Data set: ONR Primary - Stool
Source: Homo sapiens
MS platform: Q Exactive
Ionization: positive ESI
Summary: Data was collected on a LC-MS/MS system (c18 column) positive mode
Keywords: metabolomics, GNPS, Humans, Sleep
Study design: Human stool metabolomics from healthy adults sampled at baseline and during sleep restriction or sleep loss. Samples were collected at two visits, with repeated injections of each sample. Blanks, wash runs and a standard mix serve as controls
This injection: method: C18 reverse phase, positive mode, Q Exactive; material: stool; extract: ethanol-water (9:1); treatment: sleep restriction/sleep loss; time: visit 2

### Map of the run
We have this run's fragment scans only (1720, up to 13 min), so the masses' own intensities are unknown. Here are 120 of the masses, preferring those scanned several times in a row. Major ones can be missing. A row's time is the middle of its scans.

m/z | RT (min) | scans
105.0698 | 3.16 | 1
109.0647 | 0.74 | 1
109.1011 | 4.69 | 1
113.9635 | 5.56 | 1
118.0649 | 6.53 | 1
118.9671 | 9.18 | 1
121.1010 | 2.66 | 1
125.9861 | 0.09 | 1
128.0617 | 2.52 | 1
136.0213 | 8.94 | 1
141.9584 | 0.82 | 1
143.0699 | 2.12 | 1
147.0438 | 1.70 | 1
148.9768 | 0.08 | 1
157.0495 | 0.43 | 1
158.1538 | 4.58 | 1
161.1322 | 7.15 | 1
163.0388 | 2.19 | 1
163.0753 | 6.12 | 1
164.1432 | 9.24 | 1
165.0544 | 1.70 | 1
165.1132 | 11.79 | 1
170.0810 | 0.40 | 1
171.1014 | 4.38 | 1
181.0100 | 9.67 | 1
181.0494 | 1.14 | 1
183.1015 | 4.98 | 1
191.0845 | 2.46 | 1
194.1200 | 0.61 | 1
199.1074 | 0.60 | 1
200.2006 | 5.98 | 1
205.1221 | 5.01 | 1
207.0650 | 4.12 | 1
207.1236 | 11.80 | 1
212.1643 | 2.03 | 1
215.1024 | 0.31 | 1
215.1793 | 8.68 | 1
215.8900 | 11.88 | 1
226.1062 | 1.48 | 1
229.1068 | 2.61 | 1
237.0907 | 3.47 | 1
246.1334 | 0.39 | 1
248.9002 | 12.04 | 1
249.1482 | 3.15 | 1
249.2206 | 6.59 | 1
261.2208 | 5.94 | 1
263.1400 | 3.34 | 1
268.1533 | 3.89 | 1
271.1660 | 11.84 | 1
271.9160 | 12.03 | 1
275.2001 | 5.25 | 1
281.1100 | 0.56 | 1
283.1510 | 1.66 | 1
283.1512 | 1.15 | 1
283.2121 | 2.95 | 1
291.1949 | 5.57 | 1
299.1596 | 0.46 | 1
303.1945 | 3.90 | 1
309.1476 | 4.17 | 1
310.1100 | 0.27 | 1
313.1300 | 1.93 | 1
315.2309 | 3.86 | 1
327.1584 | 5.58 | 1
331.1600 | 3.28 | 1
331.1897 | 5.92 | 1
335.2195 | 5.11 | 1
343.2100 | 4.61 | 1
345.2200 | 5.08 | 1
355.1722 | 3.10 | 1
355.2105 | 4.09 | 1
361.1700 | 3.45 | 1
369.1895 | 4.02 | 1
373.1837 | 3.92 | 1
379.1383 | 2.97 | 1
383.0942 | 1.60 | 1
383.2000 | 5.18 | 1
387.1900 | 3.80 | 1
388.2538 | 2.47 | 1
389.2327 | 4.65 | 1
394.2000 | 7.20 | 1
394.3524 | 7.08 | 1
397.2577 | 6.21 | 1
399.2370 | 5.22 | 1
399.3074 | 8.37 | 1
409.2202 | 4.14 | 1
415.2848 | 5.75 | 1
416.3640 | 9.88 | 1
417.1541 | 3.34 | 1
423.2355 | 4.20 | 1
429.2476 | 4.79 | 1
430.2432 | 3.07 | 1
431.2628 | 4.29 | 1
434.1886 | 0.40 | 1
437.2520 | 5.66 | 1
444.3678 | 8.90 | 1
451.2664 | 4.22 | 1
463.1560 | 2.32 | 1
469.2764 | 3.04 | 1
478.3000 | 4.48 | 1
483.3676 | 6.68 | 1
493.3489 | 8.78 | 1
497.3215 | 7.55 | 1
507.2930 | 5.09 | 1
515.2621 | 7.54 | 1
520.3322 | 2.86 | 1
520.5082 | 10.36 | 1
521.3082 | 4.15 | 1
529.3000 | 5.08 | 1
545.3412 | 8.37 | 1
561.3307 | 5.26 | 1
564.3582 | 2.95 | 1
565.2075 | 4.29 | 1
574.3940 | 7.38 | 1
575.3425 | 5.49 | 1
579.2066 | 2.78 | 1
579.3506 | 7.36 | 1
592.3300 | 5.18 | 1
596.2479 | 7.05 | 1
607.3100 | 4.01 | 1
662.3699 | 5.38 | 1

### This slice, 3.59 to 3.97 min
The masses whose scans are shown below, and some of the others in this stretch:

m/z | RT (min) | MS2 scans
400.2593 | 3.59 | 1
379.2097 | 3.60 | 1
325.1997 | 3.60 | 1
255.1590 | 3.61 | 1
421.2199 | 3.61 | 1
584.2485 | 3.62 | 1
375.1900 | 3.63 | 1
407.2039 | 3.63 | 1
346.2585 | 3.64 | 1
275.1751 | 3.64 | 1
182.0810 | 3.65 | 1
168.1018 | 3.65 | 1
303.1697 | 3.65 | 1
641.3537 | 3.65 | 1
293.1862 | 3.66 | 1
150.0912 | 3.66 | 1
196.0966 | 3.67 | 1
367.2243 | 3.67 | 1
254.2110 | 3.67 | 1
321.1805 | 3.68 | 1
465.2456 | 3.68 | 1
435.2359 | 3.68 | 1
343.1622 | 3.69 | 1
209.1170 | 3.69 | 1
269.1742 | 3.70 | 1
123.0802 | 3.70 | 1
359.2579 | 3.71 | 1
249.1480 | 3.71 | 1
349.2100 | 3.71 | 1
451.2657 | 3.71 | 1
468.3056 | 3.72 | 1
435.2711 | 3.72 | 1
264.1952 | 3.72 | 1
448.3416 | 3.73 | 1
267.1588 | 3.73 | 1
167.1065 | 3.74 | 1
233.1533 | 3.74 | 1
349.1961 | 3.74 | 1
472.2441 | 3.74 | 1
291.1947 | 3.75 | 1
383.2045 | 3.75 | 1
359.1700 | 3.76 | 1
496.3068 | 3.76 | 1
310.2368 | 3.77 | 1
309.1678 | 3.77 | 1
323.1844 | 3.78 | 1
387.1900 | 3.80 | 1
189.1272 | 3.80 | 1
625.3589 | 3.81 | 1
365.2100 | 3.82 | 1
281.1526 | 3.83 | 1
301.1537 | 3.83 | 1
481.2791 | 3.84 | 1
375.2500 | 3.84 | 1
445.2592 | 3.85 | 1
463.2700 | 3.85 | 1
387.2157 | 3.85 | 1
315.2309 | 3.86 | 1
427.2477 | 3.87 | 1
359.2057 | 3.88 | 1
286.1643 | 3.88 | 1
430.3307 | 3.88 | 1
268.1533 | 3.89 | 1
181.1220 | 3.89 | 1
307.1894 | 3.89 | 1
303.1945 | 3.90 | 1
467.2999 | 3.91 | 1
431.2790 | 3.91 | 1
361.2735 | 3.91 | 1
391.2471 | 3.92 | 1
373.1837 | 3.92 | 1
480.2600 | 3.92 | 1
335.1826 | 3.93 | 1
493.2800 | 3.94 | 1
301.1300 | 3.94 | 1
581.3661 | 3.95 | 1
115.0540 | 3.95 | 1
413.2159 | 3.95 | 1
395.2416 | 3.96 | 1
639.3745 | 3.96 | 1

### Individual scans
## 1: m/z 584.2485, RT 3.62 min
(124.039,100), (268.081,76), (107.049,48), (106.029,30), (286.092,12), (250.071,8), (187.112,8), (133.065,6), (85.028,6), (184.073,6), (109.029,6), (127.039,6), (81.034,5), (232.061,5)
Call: Fragment formulas: 286.092 C12H16NO7+, 268.081 C12H14NO6+, 250.071 C12H12NO5+, 124.039 C6H6NO2+, 107.049 C7H7O+, 106.029 C6H4NO+. Ion formula C31H38NO10+; adduct and structure open.

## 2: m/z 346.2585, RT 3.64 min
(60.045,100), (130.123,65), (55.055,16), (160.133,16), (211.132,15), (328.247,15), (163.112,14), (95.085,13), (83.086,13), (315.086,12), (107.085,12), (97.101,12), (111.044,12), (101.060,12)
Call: Assigned product ions: 130.123 C7H16NO+, 60.045 C2H6NO+, 55.055 C4H7+. C18H36NO5+; most likely C18H35NO5 as [M+H]+. No structure assigned.

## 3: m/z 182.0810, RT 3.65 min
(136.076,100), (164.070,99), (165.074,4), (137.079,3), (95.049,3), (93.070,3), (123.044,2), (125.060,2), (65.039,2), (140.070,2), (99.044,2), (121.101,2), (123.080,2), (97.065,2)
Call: Fragments: 164.070 C9H10NO2+, 136.076 C8H10NO+. C9H12NO3+; most likely C9H11NO3 as [M+H]+. No structure assigned.

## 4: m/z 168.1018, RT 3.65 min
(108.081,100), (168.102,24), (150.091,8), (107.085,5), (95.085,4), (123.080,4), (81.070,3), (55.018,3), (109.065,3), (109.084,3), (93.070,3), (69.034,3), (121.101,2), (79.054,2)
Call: Assigned product ions: 150.091 C9H12NO+, 108.081 C7H10N+. Ion formula C9H14NO2+; adduct and structure open. May be an in-source fragment.

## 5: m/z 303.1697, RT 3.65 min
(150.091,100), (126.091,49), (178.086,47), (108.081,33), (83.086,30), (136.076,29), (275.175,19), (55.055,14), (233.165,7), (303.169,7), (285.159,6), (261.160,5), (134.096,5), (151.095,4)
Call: Fragment formulas: 150.091 C9H12NO+, 126.091 C7H12NO+. Ion formula C17H23N2O3+; adduct and structure open.

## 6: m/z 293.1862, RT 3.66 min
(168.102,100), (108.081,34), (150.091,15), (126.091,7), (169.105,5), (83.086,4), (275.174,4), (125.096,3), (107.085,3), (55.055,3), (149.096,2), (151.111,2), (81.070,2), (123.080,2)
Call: Assigned product ions: 168.102 C9H14NO2+, 150.091 C9H12NO+, 126.091 C7H12NO+, 108.081 C7H10N+, 83.086 C6H11+. Ion formula C16H25N2O3+; adduct and structure open.

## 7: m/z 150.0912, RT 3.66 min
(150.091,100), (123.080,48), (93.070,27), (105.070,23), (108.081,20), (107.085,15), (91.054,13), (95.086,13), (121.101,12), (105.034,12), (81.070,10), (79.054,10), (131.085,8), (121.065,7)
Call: Fragments: 123.080 C8H11O+, 108.081 C7H10N+, 107.085 C8H11+, 105.070 C8H9+, 93.070 C7H9+, 91.054 C7H7+. Ion formula C9H12NO+; adduct and structure open. May be an in-source fragment.

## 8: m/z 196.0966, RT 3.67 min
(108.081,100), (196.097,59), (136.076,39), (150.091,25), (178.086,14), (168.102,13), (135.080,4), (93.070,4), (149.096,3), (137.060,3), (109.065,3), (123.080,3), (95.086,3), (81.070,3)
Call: Assigned product ions: 178.086 C10H12NO2+, 168.102 C9H14NO2+, 150.091 C9H12NO+, 136.076 C8H10NO+, 135.080 C9H11O+, 108.081 C7H10N+. Ion formula C10H14NO3+; adduct and structure open.

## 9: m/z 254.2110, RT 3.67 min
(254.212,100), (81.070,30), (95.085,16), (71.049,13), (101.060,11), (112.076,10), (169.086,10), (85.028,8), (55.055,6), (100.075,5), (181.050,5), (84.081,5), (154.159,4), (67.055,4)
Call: Assigned product ions: 95.085 C7H11+, 81.070 C6H9+, 71.049 C4H7O+. Ion formula C15H28NO2+; adduct and structure open.

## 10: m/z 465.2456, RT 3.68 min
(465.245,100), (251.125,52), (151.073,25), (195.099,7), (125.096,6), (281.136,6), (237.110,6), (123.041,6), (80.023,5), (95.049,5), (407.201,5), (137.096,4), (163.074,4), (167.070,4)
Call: Peaks explained: 251.125 C12H20NaO4+, 195.099 C9H16NaO3+, 151.073 C7H12NaO2+, 125.096 C8H13O+. C23H38NaO8+; most likely C23H38O8 as [M+Na]+. No structure assigned.

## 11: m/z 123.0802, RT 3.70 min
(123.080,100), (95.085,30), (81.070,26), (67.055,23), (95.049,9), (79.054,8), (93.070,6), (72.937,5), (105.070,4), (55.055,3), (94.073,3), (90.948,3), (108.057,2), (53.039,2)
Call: Fragments: 95.085 C7H11+, 95.049 C6H7O+, 93.070 C7H9+, 81.070 C6H9+, 79.054 C6H7+, 67.055 C5H7+. Ion formula C8H11O+; adduct and structure open.

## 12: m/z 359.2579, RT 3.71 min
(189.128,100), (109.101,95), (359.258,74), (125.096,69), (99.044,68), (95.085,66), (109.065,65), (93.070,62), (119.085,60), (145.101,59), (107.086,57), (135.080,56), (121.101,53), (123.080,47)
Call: Peaks explained: 189.128 C13H17O+, 125.096 C8H13O+, 109.101 C8H13+, 99.044 C5H7O2+. Best ion formula, uncertain: C23H35O3+.

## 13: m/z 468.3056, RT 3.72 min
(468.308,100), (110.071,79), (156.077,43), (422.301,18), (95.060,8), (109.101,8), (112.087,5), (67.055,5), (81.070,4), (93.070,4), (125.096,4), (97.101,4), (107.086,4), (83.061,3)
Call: Peaks explained: 156.077 C6H10N3O2+, 110.071 C5H8N3+. C24H42N3O6+; most likely C24H41N3O6 as [M+H]+. No structure assigned.

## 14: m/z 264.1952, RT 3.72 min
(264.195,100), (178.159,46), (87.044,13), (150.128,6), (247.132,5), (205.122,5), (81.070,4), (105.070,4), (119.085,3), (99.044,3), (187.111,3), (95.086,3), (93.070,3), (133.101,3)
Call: Fragment formulas: 178.159 C12H20N+, 87.044 C4H7O2+. Best ion formula, uncertain: C16H26NO2+.

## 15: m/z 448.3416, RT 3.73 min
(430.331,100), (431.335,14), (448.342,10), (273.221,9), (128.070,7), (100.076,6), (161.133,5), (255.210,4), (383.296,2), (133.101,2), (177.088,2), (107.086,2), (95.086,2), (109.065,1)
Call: Fragment formulas: 430.331 C27H44NO3+, 273.221 C19H29O+, 161.133 C12H17+, 128.070 C6H10NO2+, 100.076 C5H10NO+. Ion formula C27H46NO4+; adduct and structure open.

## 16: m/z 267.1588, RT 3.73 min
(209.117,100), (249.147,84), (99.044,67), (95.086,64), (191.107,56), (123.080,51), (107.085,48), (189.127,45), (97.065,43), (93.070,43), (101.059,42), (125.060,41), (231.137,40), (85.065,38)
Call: Neutral losses: 2 H2O to 231.137. Low-mass fragments fit 123.080 C8H11O+, 107.085 C8H11+, 99.044 C5H7O2+, 97.065 C6H9O+, 95.086 C7H11+.

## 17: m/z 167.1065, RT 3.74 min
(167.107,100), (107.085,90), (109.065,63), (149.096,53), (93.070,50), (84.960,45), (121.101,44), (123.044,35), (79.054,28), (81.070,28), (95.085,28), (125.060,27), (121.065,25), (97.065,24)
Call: Peaks explained: 149.096 C10H13O+, 109.065 C7H9O+, 107.085 C8H11+. Ion formula C10H15O2+; adduct and structure open.

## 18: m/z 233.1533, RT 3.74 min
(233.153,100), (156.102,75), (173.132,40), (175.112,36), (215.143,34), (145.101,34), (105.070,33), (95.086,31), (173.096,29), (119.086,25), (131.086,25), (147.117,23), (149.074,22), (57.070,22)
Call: Neutral losses: H2O to 215.143, C2H4O2 to 173.132. Low-mass fragments fit 173.132 C13H17+, 145.101 C11H13+, 119.086 C9H11+, 105.070 C8H9+, 95.086 C7H11+.

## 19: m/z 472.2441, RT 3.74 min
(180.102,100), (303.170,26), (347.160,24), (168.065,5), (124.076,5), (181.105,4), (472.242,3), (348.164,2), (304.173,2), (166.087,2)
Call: Candidate ion formulas, none certain: C25H34N3O6+ 0.10. Low-mass fragments fit 168.065 C8H10NO3+, 124.076 C7H10NO+.

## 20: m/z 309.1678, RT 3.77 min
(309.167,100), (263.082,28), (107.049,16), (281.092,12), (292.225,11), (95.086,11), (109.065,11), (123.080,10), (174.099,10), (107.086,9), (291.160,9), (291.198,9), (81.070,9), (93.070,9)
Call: Low-mass fragments fit 123.080 C8H11O+, 109.065 C7H9O+, 107.086 C8H11+, 107.049 C7H7O+, 95.086 C7H11+.

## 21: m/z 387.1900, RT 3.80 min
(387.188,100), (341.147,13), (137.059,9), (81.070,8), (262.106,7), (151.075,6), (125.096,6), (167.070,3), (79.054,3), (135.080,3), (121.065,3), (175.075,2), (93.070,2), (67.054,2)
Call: Low-mass fragments fit 135.080 C9H11O+, 125.096 C8H13O+, 121.065 C8H9O+, 81.070 C6H9+, 79.054 C6H7+.

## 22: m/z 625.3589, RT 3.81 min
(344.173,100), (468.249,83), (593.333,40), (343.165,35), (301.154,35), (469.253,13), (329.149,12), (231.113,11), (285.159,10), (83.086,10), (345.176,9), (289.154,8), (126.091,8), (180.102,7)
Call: C34H49N4O7+; most likely C34H48N4O7 as [M+H]+. No structure assigned.

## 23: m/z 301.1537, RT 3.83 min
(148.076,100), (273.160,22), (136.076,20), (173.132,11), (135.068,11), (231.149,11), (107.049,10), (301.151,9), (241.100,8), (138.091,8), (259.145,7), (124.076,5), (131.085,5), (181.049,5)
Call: Assigned ions: 273.160 C16H21N2O2+, 148.076 C9H10NO+, 136.076 C8H10NO+. Ion formula C17H21N2O3+; adduct and structure open.

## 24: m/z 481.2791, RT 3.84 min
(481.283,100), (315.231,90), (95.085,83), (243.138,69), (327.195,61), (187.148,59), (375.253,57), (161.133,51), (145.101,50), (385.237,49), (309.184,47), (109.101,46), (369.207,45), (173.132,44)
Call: Candidate ion formulas, none certain: C26H41O8+ 0.81. Under C26H41O8+: assigned product ions: 315.231 C21H31O2+, 243.138 C16H19O2+, 187.148 C14H19+, 95.085 C7H11+.

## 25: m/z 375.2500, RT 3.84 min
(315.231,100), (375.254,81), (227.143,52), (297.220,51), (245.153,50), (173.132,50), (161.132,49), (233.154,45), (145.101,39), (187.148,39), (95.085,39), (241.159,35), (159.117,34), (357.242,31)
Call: Low-mass fragments fit 173.132 C13H17+, 161.132 C12H17+, 159.117 C12H15+, 145.101 C11H13+, 95.085 C7H11+.

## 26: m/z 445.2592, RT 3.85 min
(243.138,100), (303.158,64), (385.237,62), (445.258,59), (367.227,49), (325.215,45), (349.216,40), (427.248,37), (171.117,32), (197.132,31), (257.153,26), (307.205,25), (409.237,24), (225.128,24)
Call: Fragments: 385.237 C24H33O4+, 303.158 C18H23O4+, 243.138 C16H19O2+. Ion formula C26H37O6+; adduct and structure open.

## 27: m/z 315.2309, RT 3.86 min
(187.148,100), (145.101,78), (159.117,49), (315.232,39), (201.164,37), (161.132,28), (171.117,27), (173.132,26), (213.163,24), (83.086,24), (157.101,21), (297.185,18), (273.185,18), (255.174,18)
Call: Assigned product ions: 201.164 C15H21+, 187.148 C14H19+, 159.117 C12H15+, 145.101 C11H13+. Ion formula C21H31O2+; adduct and structure open.

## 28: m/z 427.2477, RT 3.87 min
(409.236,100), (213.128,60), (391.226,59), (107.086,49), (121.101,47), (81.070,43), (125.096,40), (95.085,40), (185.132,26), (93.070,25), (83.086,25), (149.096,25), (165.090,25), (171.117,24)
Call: Assigned product ions: 409.236 C26H33O4+, 391.226 C26H31O3+, 213.128 C15H17O+. Ion formula C26H35O5+; adduct and structure open.

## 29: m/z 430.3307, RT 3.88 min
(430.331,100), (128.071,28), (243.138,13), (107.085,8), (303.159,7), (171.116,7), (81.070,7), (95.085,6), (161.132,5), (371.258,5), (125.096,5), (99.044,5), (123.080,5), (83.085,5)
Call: Assigned product ions: 243.138 C16H19O2+, 128.071 C6H10NO2+, 107.085 C8H11+. Ion formula C27H44NO3+; adduct and structure open.

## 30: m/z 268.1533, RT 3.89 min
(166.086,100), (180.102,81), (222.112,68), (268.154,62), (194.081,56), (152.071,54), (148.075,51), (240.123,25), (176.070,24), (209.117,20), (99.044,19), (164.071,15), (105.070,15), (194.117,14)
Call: Assigned product ions: 222.112 C12H16NO3+, 180.102 C10H14NO2+, 166.086 C9H12NO2+. C14H22NO4+; most likely C14H21NO4 as [M+H]+. No structure assigned.
Possible structures for C14H21NO4 [M+H]+ (probability):
3,5-diethoxycarbonyl-1,4-dihydrocollidine, CCOC(=O)C1=C(C)NC(C)=C(C(=O)OCC)C1C: 47%
CCOC(=O)C1=C(C)N=C(C)C(C(=O)OCC)C1C: 8%
not listed: 45%

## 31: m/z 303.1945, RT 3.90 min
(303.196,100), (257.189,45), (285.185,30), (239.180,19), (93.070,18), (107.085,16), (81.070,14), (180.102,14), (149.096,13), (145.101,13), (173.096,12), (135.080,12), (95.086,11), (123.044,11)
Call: Fragments: 285.185 C19H25O2+, 257.189 C18H25O+, 239.180 C18H23+. Ion formula C19H27O3+; adduct and structure open.

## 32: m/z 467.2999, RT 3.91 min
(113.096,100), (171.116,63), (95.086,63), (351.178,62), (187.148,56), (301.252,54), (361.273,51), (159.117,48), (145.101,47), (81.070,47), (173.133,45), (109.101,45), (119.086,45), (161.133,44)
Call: Peaks explained: 171.116 C13H15+, 113.096 C7H13O+, 95.086 C7H11+. Ion formula C26H43O7+; adduct and structure open.

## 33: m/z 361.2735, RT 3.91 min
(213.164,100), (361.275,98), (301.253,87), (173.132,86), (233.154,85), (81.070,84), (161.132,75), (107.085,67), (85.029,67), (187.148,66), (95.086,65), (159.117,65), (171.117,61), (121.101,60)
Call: Peaks explained: 301.253 C21H33O+, 213.164 C16H21+. Ion formula C23H37O3+; adduct and structure open.

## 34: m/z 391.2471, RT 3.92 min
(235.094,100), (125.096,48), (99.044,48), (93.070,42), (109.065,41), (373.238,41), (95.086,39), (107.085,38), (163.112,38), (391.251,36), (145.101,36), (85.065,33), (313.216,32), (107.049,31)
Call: Fragments: 373.238 C23H33O4+, 125.096 C8H13O+, 109.065 C7H9O+, 99.044 C5H7O2+, 95.086 C7H11+, 93.070 C7H9+. Ion formula C23H35O5+; adduct and structure open.

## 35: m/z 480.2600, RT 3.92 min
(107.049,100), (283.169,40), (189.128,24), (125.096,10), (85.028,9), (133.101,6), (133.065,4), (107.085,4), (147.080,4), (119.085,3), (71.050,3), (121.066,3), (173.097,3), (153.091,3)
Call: Fragments: 283.169 C19H23O2+, 189.128 C13H17O+, 147.080 C10H11O+, 133.065 C9H9O+, 107.049 C7H7O+, 85.028 C4H5O2+. Neutral formula C25H34O8 ([M+NH4]+); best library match 2-[1,7-bis(4-hydroxyphenyl)heptan-3-yloxy]-6-(hydroxymethyl)oxane-3,4,5-triol, SMILES OCC1OC(OC(CCCCc2ccc(O)cc2)CCc2ccc(O)cc2)C(O)C(O)C1O. Stereochemistry is not determined.

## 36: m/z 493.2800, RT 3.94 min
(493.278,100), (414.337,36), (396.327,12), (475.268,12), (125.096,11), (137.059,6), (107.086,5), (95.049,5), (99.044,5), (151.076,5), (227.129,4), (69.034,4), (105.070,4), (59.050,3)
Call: Low-mass fragments fit 151.076 C9H11O2+, 125.096 C8H13O+, 107.086 C8H11+, 99.044 C5H7O2+, 95.049 C6H7O+.

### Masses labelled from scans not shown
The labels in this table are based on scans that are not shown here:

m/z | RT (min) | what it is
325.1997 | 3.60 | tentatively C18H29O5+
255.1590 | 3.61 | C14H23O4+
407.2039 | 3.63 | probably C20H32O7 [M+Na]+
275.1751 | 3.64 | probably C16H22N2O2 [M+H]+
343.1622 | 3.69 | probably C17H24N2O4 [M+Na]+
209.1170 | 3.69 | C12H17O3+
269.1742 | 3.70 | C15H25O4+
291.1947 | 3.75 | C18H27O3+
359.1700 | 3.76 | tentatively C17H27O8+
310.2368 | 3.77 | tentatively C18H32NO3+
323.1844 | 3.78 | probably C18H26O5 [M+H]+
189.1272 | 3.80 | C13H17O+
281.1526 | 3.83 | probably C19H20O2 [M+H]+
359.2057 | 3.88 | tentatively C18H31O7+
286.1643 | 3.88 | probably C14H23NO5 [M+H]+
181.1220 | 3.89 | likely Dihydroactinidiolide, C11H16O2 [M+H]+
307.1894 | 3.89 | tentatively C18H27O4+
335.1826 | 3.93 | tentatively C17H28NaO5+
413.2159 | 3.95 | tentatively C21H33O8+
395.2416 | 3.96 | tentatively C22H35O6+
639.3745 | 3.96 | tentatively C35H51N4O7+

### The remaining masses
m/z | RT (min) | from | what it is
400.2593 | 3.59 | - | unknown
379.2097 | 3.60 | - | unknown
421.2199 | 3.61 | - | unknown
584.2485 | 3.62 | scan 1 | C31H38NO10+
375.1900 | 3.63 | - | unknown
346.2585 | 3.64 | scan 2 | probably C18H35NO5 [M+H]+
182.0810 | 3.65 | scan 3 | probably C9H11NO3 [M+H]+
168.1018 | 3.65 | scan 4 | C9H14NO2+
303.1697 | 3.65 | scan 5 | C17H23N2O3+
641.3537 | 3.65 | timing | probably [2M+H]+ of the molecule that gives 343.1622 (C17H24N2O4)
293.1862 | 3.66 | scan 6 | C16H25N2O3+
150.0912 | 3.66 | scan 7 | C9H12NO+
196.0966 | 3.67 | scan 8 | C10H14NO3+
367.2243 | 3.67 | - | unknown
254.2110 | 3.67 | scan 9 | C15H28NO2+
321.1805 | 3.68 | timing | probably [M+H]+ of the molecule that gives 343.1622 (C17H24N2O4)
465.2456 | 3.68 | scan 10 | probably C23H38O8 [M+Na]+
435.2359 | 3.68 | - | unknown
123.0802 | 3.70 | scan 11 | C8H11O+
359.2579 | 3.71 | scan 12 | tentatively C23H35O3+
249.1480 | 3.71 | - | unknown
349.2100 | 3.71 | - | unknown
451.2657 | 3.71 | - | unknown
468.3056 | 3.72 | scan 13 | probably C24H41N3O6 [M+H]+
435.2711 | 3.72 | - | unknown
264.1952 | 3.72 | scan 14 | tentatively C16H26NO2+
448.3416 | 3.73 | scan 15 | C27H46NO4+
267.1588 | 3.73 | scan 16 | unknown
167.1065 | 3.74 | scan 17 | C10H15O2+
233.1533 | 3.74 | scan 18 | unknown
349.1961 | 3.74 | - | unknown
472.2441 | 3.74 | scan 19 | unknown
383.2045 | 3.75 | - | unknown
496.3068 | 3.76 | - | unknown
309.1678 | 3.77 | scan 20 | unknown
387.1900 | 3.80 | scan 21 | unknown
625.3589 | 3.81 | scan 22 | probably C34H48N4O7 [M+H]+
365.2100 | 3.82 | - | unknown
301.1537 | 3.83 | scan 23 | C17H21N2O3+
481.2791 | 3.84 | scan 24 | unknown
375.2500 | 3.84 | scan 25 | unknown
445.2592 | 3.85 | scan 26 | C26H37O6+
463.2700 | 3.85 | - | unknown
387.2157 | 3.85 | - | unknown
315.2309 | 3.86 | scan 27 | C21H31O2+
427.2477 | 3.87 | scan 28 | C26H35O5+
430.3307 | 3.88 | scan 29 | C27H44NO3+
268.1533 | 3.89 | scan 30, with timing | probably [M+H-H2O]+ of the molecule that gives 286.1643 (C14H23NO5)
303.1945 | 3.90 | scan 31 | C19H27O3+
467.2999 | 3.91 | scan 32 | C26H43O7+
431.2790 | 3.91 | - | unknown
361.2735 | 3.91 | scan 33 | C23H37O3+
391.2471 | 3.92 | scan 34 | C23H35O5+
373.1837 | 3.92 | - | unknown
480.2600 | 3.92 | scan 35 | putatively 2-[1,7-bis(4-hydroxyphenyl)heptan-3-yloxy]-6-(hydroxymethyl)oxane-3,4,5-triol or an isomer, C25H34O8 [M+NH4]+
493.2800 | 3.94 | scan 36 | unknown
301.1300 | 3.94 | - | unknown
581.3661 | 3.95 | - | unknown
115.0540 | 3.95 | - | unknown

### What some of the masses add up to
- At 3.69 min, 3 masses probably come from one molecule, C17H24N2O4: 343.1622 [M+Na]+, 321.1805 [M+H]+ and 641.3537 [2M+H]+.
- At 3.88 min, 2 masses probably come from one molecule, C14H23NO5: 286.1643 [M+H]+ and 268.1533 [M+H-H2O]+.